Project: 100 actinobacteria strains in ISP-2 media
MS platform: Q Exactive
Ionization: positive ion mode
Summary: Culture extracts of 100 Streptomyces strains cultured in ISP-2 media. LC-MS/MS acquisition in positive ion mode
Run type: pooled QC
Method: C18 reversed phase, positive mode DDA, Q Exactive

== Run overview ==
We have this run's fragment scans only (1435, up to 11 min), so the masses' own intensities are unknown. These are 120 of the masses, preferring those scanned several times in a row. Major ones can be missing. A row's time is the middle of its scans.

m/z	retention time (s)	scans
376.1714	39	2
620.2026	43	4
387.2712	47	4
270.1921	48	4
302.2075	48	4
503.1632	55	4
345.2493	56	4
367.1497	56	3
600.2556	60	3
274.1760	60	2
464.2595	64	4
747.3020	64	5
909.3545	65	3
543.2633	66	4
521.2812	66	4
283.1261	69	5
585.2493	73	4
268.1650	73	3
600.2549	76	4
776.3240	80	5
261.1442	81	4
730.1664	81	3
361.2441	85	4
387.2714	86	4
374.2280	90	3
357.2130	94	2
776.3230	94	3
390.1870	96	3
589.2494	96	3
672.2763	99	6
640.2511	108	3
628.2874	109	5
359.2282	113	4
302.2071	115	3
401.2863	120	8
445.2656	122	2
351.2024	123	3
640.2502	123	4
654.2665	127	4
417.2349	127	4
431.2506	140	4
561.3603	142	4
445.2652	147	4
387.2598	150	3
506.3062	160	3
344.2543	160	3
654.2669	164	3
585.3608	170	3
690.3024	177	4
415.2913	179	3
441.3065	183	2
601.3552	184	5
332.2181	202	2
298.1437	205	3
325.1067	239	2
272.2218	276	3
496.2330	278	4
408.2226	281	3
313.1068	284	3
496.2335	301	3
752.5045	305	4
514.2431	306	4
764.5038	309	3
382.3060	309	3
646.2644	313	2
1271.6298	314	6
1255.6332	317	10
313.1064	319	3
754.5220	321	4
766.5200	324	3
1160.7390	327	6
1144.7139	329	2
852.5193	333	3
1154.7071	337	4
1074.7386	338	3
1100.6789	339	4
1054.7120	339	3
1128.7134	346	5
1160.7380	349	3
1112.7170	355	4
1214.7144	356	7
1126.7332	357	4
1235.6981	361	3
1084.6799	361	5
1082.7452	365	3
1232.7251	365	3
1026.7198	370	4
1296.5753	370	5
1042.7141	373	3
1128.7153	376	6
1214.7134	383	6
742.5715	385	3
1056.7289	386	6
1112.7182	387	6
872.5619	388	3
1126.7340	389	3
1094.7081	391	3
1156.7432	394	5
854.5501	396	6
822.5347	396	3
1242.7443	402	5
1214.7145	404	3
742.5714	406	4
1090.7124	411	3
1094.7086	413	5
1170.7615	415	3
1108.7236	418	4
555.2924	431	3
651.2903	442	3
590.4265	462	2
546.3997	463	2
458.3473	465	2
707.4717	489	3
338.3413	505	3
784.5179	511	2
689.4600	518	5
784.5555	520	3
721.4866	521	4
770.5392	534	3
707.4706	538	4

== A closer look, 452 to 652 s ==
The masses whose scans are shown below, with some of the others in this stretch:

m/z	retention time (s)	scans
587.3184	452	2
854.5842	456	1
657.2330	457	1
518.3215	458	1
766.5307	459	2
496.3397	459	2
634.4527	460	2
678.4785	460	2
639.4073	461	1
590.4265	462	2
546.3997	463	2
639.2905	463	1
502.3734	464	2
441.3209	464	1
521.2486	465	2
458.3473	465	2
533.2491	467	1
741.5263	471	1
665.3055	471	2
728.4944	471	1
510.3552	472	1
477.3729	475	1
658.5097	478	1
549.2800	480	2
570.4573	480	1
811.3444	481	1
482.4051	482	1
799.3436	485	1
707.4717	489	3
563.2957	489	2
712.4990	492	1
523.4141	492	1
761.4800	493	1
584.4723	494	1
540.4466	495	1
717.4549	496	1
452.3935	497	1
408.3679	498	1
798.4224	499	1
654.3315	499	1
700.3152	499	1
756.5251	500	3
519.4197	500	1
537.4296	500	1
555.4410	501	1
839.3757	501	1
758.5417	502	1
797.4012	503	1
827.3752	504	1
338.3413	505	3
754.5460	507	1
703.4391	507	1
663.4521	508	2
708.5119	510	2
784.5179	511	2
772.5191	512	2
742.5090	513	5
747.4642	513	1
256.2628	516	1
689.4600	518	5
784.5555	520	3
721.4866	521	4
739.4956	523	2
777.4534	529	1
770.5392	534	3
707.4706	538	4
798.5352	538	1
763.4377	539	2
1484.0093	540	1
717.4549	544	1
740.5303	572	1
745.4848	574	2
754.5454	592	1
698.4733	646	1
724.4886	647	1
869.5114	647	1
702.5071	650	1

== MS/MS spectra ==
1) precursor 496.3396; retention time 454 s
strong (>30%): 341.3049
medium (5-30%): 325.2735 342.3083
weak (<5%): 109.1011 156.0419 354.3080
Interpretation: Ion formula C24H51NO7P+; adduct and structure open.
Assigned peaks:
325.2735: C20H37O3+
341.3049: C21H41O3+

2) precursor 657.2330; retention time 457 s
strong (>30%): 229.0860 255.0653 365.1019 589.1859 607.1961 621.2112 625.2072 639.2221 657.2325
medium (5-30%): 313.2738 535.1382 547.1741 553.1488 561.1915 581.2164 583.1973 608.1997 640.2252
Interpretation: Ion C37H37O11+, likely [M+H]+ of C37H36O11; structure open.
Assigned peaks:
229.0860: C14H13O3+
255.0653: C15H11O4+
365.1019: C21H17O6+
547.1741: C34H27O7+
553.1488: C32H25O9+
561.1915: C35H29O7+
581.2164: C35H33O8+
583.1973: C34H31O9+
589.1859: C36H29O8+
607.1961: C36H31O9+
621.2112: C37H33O9+
625.2072: C36H33O10+
639.2221: C37H35O10+
657.2325: precursor

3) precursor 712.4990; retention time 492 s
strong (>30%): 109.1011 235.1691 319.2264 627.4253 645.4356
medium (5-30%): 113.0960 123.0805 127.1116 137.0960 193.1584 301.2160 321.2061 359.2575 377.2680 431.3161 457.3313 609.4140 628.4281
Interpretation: Ion C39H70NO10+, likely [M+NH4]+ of C39H66O10; structure open.
Assigned peaks:
109.1011: C8H13+
113.0960: C7H13O+
123.0805: C8H11O+
127.1116: C8H15O+
137.0960: C9H13O+
193.1584: C13H21O+
235.1691: C15H23O2+
301.2160: C20H29O2+
319.2264: C20H31O3+
321.2061: C19H29O4+
359.2575: C23H35O3+
377.2680: C23H37O4+
431.3161: C27H43O4+
609.4140: C38H57O6+
627.4253: C38H59O7+
645.4356: C38H61O8+

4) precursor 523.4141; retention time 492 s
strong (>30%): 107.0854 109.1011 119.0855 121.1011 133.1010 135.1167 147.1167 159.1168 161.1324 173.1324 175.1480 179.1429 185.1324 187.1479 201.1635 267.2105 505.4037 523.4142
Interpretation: Ion formula C35H55O3+; adduct and structure open.
Assigned peaks:
107.0854: C8H11+
109.1011: C8H13+
119.0855: C9H11+
121.1011: C9H13+
133.1010: C10H13+
135.1167: C10H15+
147.1167: C11H15+
159.1168: C12H15+
161.1324: C12H17+
173.1324: C13H17+
175.1480: C13H19+
179.1429: C12H19O+
185.1324: C14H17+
187.1479: C14H19+
201.1635: C15H21+
267.2105: C20H27+
505.4037: C35H53O2+
523.4142: precursor

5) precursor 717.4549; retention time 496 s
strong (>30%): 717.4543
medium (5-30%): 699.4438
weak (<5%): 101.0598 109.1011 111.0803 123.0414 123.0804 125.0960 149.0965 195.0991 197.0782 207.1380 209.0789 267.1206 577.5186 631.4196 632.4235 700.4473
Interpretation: Elutes with scan 3, and the two masses fit one molecule, C39H66O10, as [M+NH4]+ there and [M+Na]+ here. The ion is then C39H66NaO10+.
Assigned peaks:
101.0598: C5H9O2+
109.1011: C8H13+
111.0803: C7H11O+
123.0414: C5H8NaO2+
123.0804: C8H11O+
125.0960: C8H13O+
149.0965: C10H13O+
195.0991: C9H16NaO3+
197.0782: C8H14NaO4+
207.1380: C13H19O2+
209.0789: C9H14NaO4+
267.1206: C12H20NaO5+
699.4438: C39H64NaO9+
717.4543: precursor

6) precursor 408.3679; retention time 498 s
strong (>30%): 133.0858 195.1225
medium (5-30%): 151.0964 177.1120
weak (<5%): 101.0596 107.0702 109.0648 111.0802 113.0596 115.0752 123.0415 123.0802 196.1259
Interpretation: Tentatively 2-[2-[2-(2-tetradecoxyethoxy)ethoxy]ethoxy]ethanol, CCCCCCCCCCCCCCOCCOCCOCCOCCO or a related isomer (C22H46O5, [M+NH4]+).
Ranked candidates for C22H46O5 [M+NH4]+:
2-[2-[2-(2-tetradecoxyethoxy)ethoxy]ethoxy]ethanol, CCCCCCCCCCCCCCOCCOCCOCCOCCO: 0.48
something else: 0.52
Assigned peaks:
151.0964: C6H15O4+
195.1225: C8H19O5+

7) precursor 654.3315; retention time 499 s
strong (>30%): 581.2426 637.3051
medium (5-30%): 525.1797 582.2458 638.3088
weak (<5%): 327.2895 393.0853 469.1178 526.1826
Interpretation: Ion formula probably C33H54NO8P2+. This spectrum alone may not be enough to confirm it.
Ranked candidates for C33H50O8P2 [M+NH4]+:
CC(C)(C)c1ccc(OP2(=O)OCC3(CO2)COP(=O)(Oc2ccc(C(C)(C)C)cc2C(C)(C)C)OC3)c(C(C)(C)C)c1: 0.34
something else: 0.66
Assigned peaks:
525.1797: C25H35O8P2+
581.2426: C29H43O8P2+
637.3051: C33H51O8P2+

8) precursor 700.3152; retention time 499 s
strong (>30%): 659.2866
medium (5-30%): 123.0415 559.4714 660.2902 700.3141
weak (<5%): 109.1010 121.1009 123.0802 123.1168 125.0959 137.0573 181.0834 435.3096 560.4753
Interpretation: No confident match or formula.

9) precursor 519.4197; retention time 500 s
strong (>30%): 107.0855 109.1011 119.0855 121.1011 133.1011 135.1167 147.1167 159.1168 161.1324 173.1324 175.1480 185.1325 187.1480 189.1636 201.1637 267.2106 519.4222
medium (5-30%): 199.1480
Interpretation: Ion formula C36H55O2+; adduct and structure open. This ion alone may not settle the call.
Assigned peaks:
107.0855: C8H11+
109.1011: C8H13+
119.0855: C9H11+
121.1011: C9H13+
133.1011: C10H13+
135.1167: C10H15+
147.1167: C11H15+
159.1168: C12H15+
161.1324: C12H17+
173.1324: C13H17+
175.1480: C13H19+
185.1325: C14H17+
187.1480: C14H19+
189.1636: C14H21+
199.1480: C15H19+
201.1637: C15H21+
267.2106: C20H27+
519.4222: precursor

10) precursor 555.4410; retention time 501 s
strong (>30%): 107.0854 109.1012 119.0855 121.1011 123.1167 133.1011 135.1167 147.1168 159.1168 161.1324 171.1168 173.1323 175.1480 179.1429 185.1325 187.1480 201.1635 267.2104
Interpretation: Ion formula C36H59O4+; adduct and structure open.
Assigned peaks:
107.0854: C8H11+
109.1012: C8H13+
119.0855: C9H11+
121.1011: C9H13+
123.1167: C9H15+
133.1011: C10H13+
135.1167: C10H15+
147.1168: C11H15+
159.1168: C12H15+
161.1324: C12H17+
171.1168: C13H15+
173.1323: C13H17+
175.1480: C13H19+
179.1429: C12H19O+
185.1325: C14H17+
187.1480: C14H19+
201.1635: C15H21+
267.2104: C20H27+

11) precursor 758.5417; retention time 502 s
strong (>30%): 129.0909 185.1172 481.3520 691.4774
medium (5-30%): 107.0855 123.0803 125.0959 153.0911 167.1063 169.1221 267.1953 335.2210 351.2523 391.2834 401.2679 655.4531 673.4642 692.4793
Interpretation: Low-mass fragments fit 169.1221 C10H17O2+, 153.0911 C9H13O2+, 129.0909 C7H13O2+, 125.0959 C8H13O+, 123.0803 C8H11O+, 107.0855 C8H11+.

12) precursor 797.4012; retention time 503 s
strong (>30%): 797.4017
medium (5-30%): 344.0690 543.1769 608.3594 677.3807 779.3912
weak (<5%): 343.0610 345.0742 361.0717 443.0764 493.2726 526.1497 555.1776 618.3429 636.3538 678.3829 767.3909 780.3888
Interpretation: Neutral losses: H2O to 779.3912, CH2O to 767.3909.

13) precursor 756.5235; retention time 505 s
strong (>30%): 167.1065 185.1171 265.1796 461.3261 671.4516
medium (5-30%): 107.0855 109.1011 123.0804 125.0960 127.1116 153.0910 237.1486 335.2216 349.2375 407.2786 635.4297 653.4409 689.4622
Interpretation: Ion C41H74NO11+, likely [M+NH4]+ of C41H70O11; structure open.
Ranked candidates for C41H70O11 [M+NH4]+:
COC(=O)C(C)C1OC(CC2CC(OC)C(C)C3(O2)OC(C)(C2CCC(C)(C4OC(C5OC(O)(CO)C(C)CC5C)CC4C)O2)CC3C)CCC1C (in silico): 0.06
COC1CC(CC2CCC(C)C(C(C)C(=O)O)O2)OC2(OC(C)(C3CCC(C)(C4OC(C5OC(CO)(OC)C(C)CC5C)CC4C)O3)CC2C)C1C: 0.05
COCC1(O)OC(C2CC(C)C(C3(C)CCC(C4(C)CC(C)C5(OC(CC6CCC(C)C(C(C)C(=O)O)O6)CC(OC)C5C)O4)O3)O2)C(C)CC1C: 0.04
something else: 0.85
Assigned peaks:
107.0855: C8H11+
109.1011: C8H13+
123.0804: C8H11O+
125.0960: C8H13O+
127.1116: C8H15O+
153.0910: C9H13O2+
167.1065: C10H15O2+
185.1171: C10H17O3+
237.1486: C14H21O3+
265.1796: C16H25O3+
335.2216: C20H31O4+
349.2375: C21H33O4+
407.2786: C24H39O5+
461.3261: C28H45O5+
653.4409: C40H61O7+
671.4516: C40H63O8+
689.4622: C40H65O9+

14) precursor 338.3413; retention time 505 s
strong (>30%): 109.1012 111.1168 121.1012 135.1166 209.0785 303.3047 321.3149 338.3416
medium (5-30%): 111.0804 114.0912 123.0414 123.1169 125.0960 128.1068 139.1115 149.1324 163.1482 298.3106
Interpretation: Tentatively the lipid FA 22:1 amide (C22H43NO, [M+H]+).
Assigned peaks:
109.1012: C8H13+
111.0804: C7H11O+
111.1168: C8H15+
114.0912: C6H12NO+
121.1012: C9H13+
123.1169: C9H15+
125.0960: C8H13O+
128.1068: C7H14NO+
135.1166: C10H15+
139.1115: C9H15O+
149.1324: C11H17+
163.1482: C12H19+
298.3106: C19H40NO+
303.3047: C22H39+
321.3149: C22H41O+
338.3416: precursor

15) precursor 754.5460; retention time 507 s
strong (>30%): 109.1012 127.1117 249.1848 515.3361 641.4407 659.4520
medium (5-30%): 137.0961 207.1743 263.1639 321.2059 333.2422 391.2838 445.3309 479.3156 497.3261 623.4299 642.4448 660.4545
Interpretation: Ion C42H76NO10+, likely [M+NH4]+ of C42H72O10; structure open.
Assigned peaks:
109.1012: C8H13+
127.1117: C8H15O+
137.0961: C9H13O+
207.1743: C14H23O+
249.1848: C16H25O2+
263.1639: C16H23O3+
321.2059: C19H29O4+
333.2422: C21H33O3+
391.2838: C24H39O4+
445.3309: C28H45O4+
623.4299: C39H59O6+
641.4407: C39H61O7+
659.4520: C39H63O8+

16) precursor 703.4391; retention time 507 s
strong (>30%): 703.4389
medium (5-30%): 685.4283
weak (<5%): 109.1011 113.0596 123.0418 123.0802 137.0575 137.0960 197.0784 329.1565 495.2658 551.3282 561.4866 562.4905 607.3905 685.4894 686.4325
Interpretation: Ion C38H64NaO10+, likely [M+Na]+ of C38H64O10; structure open. This ion alone may not settle the call.
Assigned peaks:
123.0418: C5H8NaO2+
123.0802: C8H11O+
137.0575: C6H10NaO2+
137.0960: C9H13O+
685.4283: C38H62NaO9+
703.4389: precursor

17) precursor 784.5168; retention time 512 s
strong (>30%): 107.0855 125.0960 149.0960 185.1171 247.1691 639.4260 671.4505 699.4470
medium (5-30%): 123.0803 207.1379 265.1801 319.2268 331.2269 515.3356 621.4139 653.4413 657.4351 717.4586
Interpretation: Tentatively COC1CC(CC2CCC(C)C(C(C)C(=O)O)O2)OC2(OC(C)(C3CCC(C)(C4OC(C5OC(O)(COC(C)=O)C(C)CC5C)CC4C)O3)CC2C)C1C or a related isomer (C42H70O12, [M+NH4]+).
Ranked candidates for C42H70O12 [M+NH4]+:
COC1CC(CC2CCC(C)C(C(C)C(=O)O)O2)OC2(OC(C)(C3CCC(C)(C4OC(C5OC(O)(COC(C)=O)C(C)CC5C)CC4C)O3)CC2C)C1C: 0.14
something else: 0.86
Assigned peaks:
107.0855: C8H11+
123.0803: C8H11O+
125.0960: C8H13O+
149.0960: C10H13O+
185.1171: C10H17O3+
207.1379: C13H19O2+
247.1691: C16H23O2+
265.1801: C16H25O3+
319.2268: C20H31O3+
331.2269: C21H31O3+
621.4139: C39H57O6+
639.4260: C39H59O7+
653.4413: C40H61O7+
657.4351: C39H61O8+
671.4505: C40H63O8+
699.4470: C41H63O9+
717.4586: C41H65O10+

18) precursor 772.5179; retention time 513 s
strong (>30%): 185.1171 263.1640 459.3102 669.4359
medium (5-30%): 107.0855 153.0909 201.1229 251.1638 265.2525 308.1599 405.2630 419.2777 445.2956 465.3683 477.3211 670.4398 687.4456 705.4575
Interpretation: Ion C42H70N5O8+, likely [M+H]+ of C42H69N5O8; structure open. This scan alone may not settle the call.
Ranked candidates for C42H69N5O8 [M+H]+:
CCCCCCCCCCCCCCCC=CC(=O)N(O)CCCCCNC(=O)CCC(=O)N(O)CCCCCNC(=O)C1COC(c2ccccc2O)=N1 (in silico): 0.18
something else: 0.82
Assigned peaks:
107.0855: C8H11+
153.0909: C9H13O2+
185.1171: C10H17O3+
201.1229: C9H17N2O3+
251.1638: C15H23O3+
263.1640: C16H23O3+
265.2525: C18H33O+
308.1599: C15H22N3O4+
405.2630: C24H37O5+
445.2956: C27H41O5+
459.3102: C28H43O5+
465.3683: C27H49N2O4+
705.4575: C41H61N4O6+

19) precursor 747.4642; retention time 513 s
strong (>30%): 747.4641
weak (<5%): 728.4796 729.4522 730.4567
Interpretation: Tentatively Nigericin, COC1CC(CC2CCC(C)C(C(C)C(=O)O)O2)OC2(OC(C)(C3CCC(C)(C4OC(C5OC(O)(CO)C(C)CC5C)CC4C)O3)CC2C)C1C or a related isomer (C40H68O11, [M+Na]+). This scan alone may not settle the call.
Ranked candidates for C40H68O11 [M+Na]+:
Nigericin, COC1CC(CC2CCC(C)C(C(C)C(=O)O)O2)OC2(OC(C)(C3CCC(C)(C4OC(C5OC(O)(CO)C(C)CC5C)CC4C)O3)CC2C)C1C: 0.47
Abierixin, COC1CC(CC(O)CCC(C)C=C(C)C(=O)O)OC2(OC(C)(C3CCC(C)(C4OC(C5OC(O)(CO)C(C)CC5C)CC4C)O3)CC2C)C1C: 0.07
something else: 0.46
Assigned peaks:
729.4522: C40H66NaO10+
747.4641: precursor

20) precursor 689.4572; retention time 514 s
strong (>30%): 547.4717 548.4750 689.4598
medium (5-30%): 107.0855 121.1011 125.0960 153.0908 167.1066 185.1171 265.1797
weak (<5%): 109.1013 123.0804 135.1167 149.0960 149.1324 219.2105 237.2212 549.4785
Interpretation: Low-mass fragments fit 149.1324 C11H17+, 149.0960 C10H13O+, 135.1167 C10H15+, 125.0960 C8H13O+, 123.0804 C8H11O+, 121.1011 C9H13+, 109.1013 C8H13+, 107.0855 C8H11+.

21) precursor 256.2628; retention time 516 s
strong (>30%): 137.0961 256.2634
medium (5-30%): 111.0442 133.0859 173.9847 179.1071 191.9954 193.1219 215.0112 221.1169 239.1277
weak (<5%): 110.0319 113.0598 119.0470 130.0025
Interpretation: No confident match or formula.

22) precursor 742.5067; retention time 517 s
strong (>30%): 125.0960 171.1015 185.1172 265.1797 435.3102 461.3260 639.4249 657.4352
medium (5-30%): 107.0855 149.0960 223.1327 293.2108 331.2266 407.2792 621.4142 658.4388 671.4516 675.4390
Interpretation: [M+NH4]+ of C40H68O11; best candidate, uncertain: Nigericin, COC1CC(CC2CCC(C)C(C(C)C(=O)O)O2)OC2(OC(C)(C3CCC(C)(C4OC(C5OC(O)(CO)C(C)CC5C)CC4C)O3)CC2C)C1C.
Ranked candidates for C40H68O11 [M+NH4]+:
Nigericin, COC1CC(CC2CCC(C)C(C(C)C(=O)O)O2)OC2(OC(C)(C3CCC(C)(C4OC(C5OC(O)(CO)C(C)CC5C)CC4C)O3)CC2C)C1C: 0.52
Abierixin, COC1CC(CC(O)CCC(C)C=C(C)C(=O)O)OC2(OC(C)(C3CCC(C)(C4OC(C5OC(O)(CO)C(C)CC5C)CC4C)O3)CC2C)C1C: 0.14
something else: 0.34
Assigned peaks:
107.0855: C8H11+
125.0960: C8H13O+
149.0960: C10H13O+
171.1015: C9H15O3+
185.1172: C10H17O3+
223.1327: C13H19O3+
265.1797: C16H25O3+
293.2108: C18H29O3+
331.2266: C21H31O3+
407.2792: C24H39O5+
435.3102: C26H43O5+
461.3260: C28H45O5+
639.4249: C39H59O7+
657.4352: C39H61O8+
671.4516: C40H63O8+

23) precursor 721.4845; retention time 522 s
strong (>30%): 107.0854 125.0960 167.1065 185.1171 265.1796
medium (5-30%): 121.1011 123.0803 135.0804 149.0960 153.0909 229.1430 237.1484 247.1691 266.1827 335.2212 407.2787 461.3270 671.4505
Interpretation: Ion C41H69O10+, likely [M+H]+ of C41H68O10; structure open.
Ranked candidates for C41H68O10 [M+H]+:
COC(=O)C(C)C1OC(CC2CC(OC)C(C)C3(O2)OC(C)(C2CCC(C)(C4OC(C5OC(C=O)C(C)CC5C)CC4C)O2)CC3C)CCC1C (in silico): 0.10
something else: 0.90
Assigned peaks:
107.0854: C8H11+
121.1011: C9H13+
123.0803: C8H11O+
125.0960: C8H13O+
135.0804: C9H11O+
149.0960: C10H13O+
153.0909: C9H13O2+
167.1065: C10H15O2+
185.1171: C10H17O3+
229.1430: C12H21O4+
237.1484: C14H21O3+
247.1691: C16H23O2+
265.1796: C16H25O3+
335.2212: C20H31O4+
407.2787: C24H39O5+
461.3270: C28H45O5+
671.4505: C40H63O8+

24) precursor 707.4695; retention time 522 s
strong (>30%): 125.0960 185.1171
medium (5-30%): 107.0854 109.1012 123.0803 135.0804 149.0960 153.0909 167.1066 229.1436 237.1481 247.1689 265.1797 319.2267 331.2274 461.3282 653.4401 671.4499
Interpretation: Ion C40H67O10+, likely [M+H]+ of C40H66O10; structure open.
Ranked candidates:
Nigericin, COC1CC(CC2CCC(C)C(C(C)C(=O)O)O2)OC2(OC(C)(C3CCC(C)(C4OC(C5OC(O)(CO)C(C)CC5C)CC4C)O3)CC2C)C1C as [M+H-H2O]+: 0.11
COC(=O)C(C)C1OC(CC2CC(O)C(C)C3(O2)OC(C)(C2CCC(C)(C4OC(C5OC(C=O)C(C)CC5C)CC4C)O2)CC3C)CCC1C as [M+H]+ (in silico): 0.08
COC1CC(CC2CCC(C)C(C(C)C(=O)O)O2)OC2(OC(C)(C3CCC(C)(C4OC(C5OC(C=O)C(C)CC5C)CC4C)O3)CC2C)C1C as [M+H]+: 0.04
something else: 0.77
Assigned peaks:
107.0854: C8H11+
109.1012: C8H13+
123.0803: C8H11O+
125.0960: C8H13O+
135.0804: C9H11O+
149.0960: C10H13O+
153.0909: C9H13O2+
167.1066: C10H15O2+
185.1171: C10H17O3+
229.1436: C12H21O4+
237.1481: C14H21O3+
247.1689: C16H23O2+
265.1797: C16H25O3+
319.2267: C20H31O3+
331.2274: C21H31O3+
653.4401: C40H61O7+
671.4499: C40H63O8+

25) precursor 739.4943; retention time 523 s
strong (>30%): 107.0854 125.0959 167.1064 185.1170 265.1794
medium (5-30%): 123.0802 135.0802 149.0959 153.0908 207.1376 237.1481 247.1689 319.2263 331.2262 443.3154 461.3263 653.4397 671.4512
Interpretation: Ion C41H71O11+, likely [M+H]+ of C41H70O11; structure open.
Ranked candidates for C41H70O11 [M+H]+:
COC1CC(CC2CCC(C)C(C(C)C(=O)O)O2)OC2(OC(C)(C3CCC(C)(C4OC(C5OC(CO)(OC)C(C)CC5C)CC4C)O3)CC2C)C1C: 0.06
COC(=O)C(C)C1OC(CC2CC(OC)C(C)C3(O2)OC(C)(C2CCC(C)(C4OC(C5OC(O)(CO)C(C)CC5C)CC4C)O2)CC3C)CCC1C (in silico): 0.06
COCC1(O)OC(C2CC(C)C(C3(C)CCC(C4(C)CC(C)C5(OC(CC6CCC(C)C(C(C)C(=O)O)O6)CC(OC)C5C)O4)O3)O2)C(C)CC1C: 0.06
something else: 0.82
Assigned peaks:
107.0854: C8H11+
123.0802: C8H11O+
125.0959: C8H13O+
135.0802: C9H11O+
149.0959: C10H13O+
153.0908: C9H13O2+
167.1064: C10H15O2+
185.1170: C10H17O3+
207.1376: C13H19O2+
237.1481: C14H21O3+
247.1689: C16H23O2+
265.1794: C16H25O3+
319.2263: C20H31O3+
331.2262: C21H31O3+
443.3154: C28H43O4+
461.3263: C28H45O5+
653.4397: C40H61O7+
671.4512: C40H63O8+

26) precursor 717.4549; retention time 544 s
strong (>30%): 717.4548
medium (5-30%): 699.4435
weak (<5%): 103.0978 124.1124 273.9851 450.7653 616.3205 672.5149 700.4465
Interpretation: Ion C39H66NaO10+, likely [M+Na]+ of C39H66O10; structure open. This ion alone may not settle the call.
Assigned peaks:
699.4435: C39H64NaO9+
717.4548: precursor

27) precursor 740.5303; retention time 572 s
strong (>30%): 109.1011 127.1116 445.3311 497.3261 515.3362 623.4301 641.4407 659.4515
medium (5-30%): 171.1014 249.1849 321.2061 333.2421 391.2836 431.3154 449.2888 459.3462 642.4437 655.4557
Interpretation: Ion C41H74NO10+, likely [M+NH4]+ of C41H70O10; structure open.
Assigned peaks:
109.1011: C8H13+
127.1116: C8H15O+
171.1014: C9H15O3+
249.1849: C16H25O2+
321.2061: C19H29O4+
333.2421: C21H33O3+
391.2836: C24H39O4+
431.3154: C27H43O4+
445.3311: C28H45O4+
449.2888: C26H41O6+
459.3462: C29H47O4+
623.4301: C39H59O6+
641.4407: C39H61O7+
655.4557: C40H63O7+
659.4515: C39H63O8+

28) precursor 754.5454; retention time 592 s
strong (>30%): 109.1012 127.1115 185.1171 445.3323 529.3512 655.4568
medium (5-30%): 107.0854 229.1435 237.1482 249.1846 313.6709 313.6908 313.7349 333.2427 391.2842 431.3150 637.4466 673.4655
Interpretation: Ion C42H76NO10+, likely [M+NH4]+ of C42H72O10; structure open.
Assigned peaks:
107.0854: C8H11+
109.1012: C8H13+
127.1115: C8H15O+
185.1171: C10H17O3+
229.1435: C12H21O4+
237.1482: C14H21O3+
249.1846: C16H25O2+
333.2427: C21H33O3+
391.2842: C24H39O4+
431.3150: C27H43O4+
445.3323: C28H45O4+
637.4466: C40H61O6+
655.4568: C40H63O7+
673.4655: C40H65O8+

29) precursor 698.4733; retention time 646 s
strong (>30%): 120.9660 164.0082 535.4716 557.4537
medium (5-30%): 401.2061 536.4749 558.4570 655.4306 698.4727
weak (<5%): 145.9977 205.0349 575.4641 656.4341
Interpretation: Ion C36H70NNaO8P+, likely [M+Na]+ of C36H70NO8P; structure open.
Assigned peaks:
164.0082: C2H8NNaO4P+
401.2061: C18H35NaO6P+
535.4716: C34H63O4+
557.4537: C34H62NaO4+
655.4306: C34H65NaO8P+
698.4727: precursor

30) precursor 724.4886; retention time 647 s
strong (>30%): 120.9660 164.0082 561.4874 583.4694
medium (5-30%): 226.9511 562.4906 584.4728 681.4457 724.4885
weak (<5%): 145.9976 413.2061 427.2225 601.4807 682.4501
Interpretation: Ion C38H72NNaO8P+, likely [M+Na]+ of C38H72NO8P; structure open.
Assigned peaks:
164.0082: C2H8NNaO4P+
561.4874: C36H65O4+
681.4457: C36H67NaO8P+
724.4885: precursor

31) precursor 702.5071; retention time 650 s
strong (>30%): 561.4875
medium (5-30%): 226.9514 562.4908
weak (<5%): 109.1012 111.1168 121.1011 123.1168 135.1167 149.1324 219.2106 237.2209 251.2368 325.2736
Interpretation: Comes out with scan 30, and the two masses fit one molecule, C38H72NO8P, as [M+Na]+ there and [M+H]+ here. PE 33:2, C38H72NO8P, [M+H]+; phosphatidylethanolamine by its class-specific fragments. Only the total of carbons and double bonds is known.
Assigned peaks:
121.1011: C9H13+
135.1167: C10H15+
251.2368: C17H31O+
561.4875: C36H65O4+

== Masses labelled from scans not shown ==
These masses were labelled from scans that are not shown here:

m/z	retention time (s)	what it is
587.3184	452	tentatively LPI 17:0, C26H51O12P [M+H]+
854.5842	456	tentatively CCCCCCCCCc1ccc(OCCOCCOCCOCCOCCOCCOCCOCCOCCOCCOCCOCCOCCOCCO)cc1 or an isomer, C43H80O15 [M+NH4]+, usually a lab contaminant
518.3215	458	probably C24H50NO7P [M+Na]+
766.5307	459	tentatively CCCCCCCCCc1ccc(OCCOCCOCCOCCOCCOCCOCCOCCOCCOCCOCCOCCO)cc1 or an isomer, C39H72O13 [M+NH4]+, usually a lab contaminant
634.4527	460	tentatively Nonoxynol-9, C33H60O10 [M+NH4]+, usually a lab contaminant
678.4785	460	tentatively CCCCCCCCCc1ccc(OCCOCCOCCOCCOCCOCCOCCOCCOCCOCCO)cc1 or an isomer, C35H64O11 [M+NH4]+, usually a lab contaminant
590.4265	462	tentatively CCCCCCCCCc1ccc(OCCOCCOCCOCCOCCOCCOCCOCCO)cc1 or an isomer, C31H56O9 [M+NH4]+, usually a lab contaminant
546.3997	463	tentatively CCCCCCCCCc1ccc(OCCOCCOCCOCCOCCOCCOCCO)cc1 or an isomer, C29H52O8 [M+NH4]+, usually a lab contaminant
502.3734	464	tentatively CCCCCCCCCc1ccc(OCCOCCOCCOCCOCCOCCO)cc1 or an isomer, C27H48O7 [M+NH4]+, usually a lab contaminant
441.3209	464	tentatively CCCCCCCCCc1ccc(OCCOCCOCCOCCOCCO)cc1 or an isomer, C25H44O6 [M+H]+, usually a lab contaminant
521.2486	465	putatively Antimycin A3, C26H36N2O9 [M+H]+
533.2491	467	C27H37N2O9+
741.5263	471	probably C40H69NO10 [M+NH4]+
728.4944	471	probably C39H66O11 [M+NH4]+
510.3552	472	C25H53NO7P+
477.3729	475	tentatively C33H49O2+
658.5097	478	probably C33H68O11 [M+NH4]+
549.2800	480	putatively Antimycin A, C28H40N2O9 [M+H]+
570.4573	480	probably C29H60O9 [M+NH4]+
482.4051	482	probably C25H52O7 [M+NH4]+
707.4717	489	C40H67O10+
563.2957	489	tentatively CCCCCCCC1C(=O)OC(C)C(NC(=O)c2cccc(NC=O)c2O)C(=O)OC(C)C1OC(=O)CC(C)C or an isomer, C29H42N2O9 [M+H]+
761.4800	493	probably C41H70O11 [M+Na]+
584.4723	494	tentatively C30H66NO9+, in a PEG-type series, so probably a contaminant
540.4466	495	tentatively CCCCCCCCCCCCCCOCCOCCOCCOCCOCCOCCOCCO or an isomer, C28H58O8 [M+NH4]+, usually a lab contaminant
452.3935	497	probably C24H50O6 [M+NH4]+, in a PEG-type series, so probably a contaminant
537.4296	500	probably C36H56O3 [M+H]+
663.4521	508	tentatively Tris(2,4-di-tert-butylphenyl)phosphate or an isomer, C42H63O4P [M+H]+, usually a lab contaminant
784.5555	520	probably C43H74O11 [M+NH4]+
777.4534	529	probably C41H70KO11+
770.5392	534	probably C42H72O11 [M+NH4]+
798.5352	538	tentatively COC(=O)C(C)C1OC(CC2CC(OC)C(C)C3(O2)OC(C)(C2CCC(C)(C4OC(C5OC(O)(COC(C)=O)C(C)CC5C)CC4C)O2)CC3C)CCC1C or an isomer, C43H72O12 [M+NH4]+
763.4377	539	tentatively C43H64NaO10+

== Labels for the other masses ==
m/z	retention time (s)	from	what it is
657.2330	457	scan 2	probably C37H36O11 [M+H]+
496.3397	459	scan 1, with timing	probably [M+H]+ of the molecule that gives 518.3215 (C24H50NO7P)
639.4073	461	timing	probably [M+Na]+ of the molecule that gives 634.4527 (tentatively Nonoxynol-9), usually a lab contaminant
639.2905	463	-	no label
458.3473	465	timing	probably [M+NH4]+ of the molecule that gives 441.3209 (tentatively CCCCCCCCCc1ccc(OCCOCCOCCOCCOCCO)cc1 or an isomer), usually a lab contaminant
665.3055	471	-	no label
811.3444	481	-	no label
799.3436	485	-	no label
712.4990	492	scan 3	probably C39H66O10 [M+NH4]+
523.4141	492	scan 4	C35H55O3+
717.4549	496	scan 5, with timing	probably [M+Na]+ of the molecule that gives 712.4990 (C39H66O10)
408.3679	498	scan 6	tentatively 2-[2-[2-(2-tetradecoxyethoxy)ethoxy]ethoxy]ethanol or an isomer, C22H46O5 [M+NH4]+, usually a lab contaminant
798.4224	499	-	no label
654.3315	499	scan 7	tentatively C33H54NO8P2+
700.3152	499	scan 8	no label
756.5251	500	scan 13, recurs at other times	probably C41H70O11 [M+NH4]+ (perhaps background, or a peak's tail)
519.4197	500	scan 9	probably C36H55O2+
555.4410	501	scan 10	C36H59O4+
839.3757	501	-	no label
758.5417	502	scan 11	no label
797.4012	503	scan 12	no label
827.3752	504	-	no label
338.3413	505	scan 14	tentatively FA 22:1 amide, C22H43NO [M+H]+, usually a lab contaminant
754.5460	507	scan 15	probably C42H72O10 [M+NH4]+
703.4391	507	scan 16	probably C38H64O10 [M+Na]+
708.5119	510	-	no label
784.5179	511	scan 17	tentatively COC1CC(CC2CCC(C)C(C(C)C(=O)O)O2)OC2(OC(C)(C3CCC(C)(C4OC(C5OC(O)(COC(C)=O)C(C)CC5C)CC4C)O3)CC2C)C1C or an isomer, C42H70O12 [M+NH4]+
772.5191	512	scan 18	probably C42H69N5O8 [M+H]+
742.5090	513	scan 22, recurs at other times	tentatively Nigericin, C40H68O11 [M+NH4]+ (perhaps background, or a peak's tail)
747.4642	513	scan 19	tentatively Nigericin or an isomer, C40H68O11 [M+Na]+
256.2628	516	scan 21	no label
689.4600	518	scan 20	no label
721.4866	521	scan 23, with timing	probably [M+H-H2O]+ of the molecule that gives 739.4956 (C41H70O11)
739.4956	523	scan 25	probably C41H70O11 [M+H]+
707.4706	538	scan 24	probably C40H66O10 [M+H]+
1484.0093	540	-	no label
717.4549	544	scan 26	probably C39H66O10 [M+Na]+
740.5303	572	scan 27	probably C41H70O10 [M+NH4]+
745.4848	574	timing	probably [M+Na]+ of the molecule that gives 740.5303 (C41H70O10)
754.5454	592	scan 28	probably C42H72O10 [M+NH4]+
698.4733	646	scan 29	probably C36H70NO8P [M+Na]+
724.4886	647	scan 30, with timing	probably [M+Na]+ of the molecule that gives 702.5071 (PE 33:2)
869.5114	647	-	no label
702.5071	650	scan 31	PE 33:2, C38H72NO8P [M+H]+

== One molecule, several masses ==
- At 458 s, 2 masses probably come from one molecule, C24H50NO7P: 518.3215 [M+Na]+ and 496.3397 [M+H]+.
- At 460 s, 2 masses probably come from one molecule, tentatively Nonoxynol-9 (C33H60O10), usually a lab contaminant: 634.4527 [M+NH4]+ and 639.4073 [M+Na]+.
- At 464 s, 2 masses probably come from one molecule, tentatively CCCCCCCCCc1ccc(OCCOCCOCCOCCOCCO)cc1 or an isomer (C25H44O6), usually a lab contaminant: 441.3209 [M+H]+ and 458.3473 [M+NH4]+.
- At 492 s, 2 masses probably come from one molecule, C39H66O10: 712.4990 [M+NH4]+ and 717.4549 [M+Na]+.
- At 523 s, 2 masses probably come from one molecule, C41H70O11: 739.4956 [M+H]+ and 721.4866 [M+H-H2O]+.
- At 572 s, 2 masses probably come from one molecule, C41H70O10: 740.5303 [M+NH4]+ and 745.4848 [M+Na]+.
- At 650 s, 2 masses probably come from one molecule, PE 33:2 (C38H72NO8P): 702.5071 [M+H]+ and 724.4886 [M+Na]+.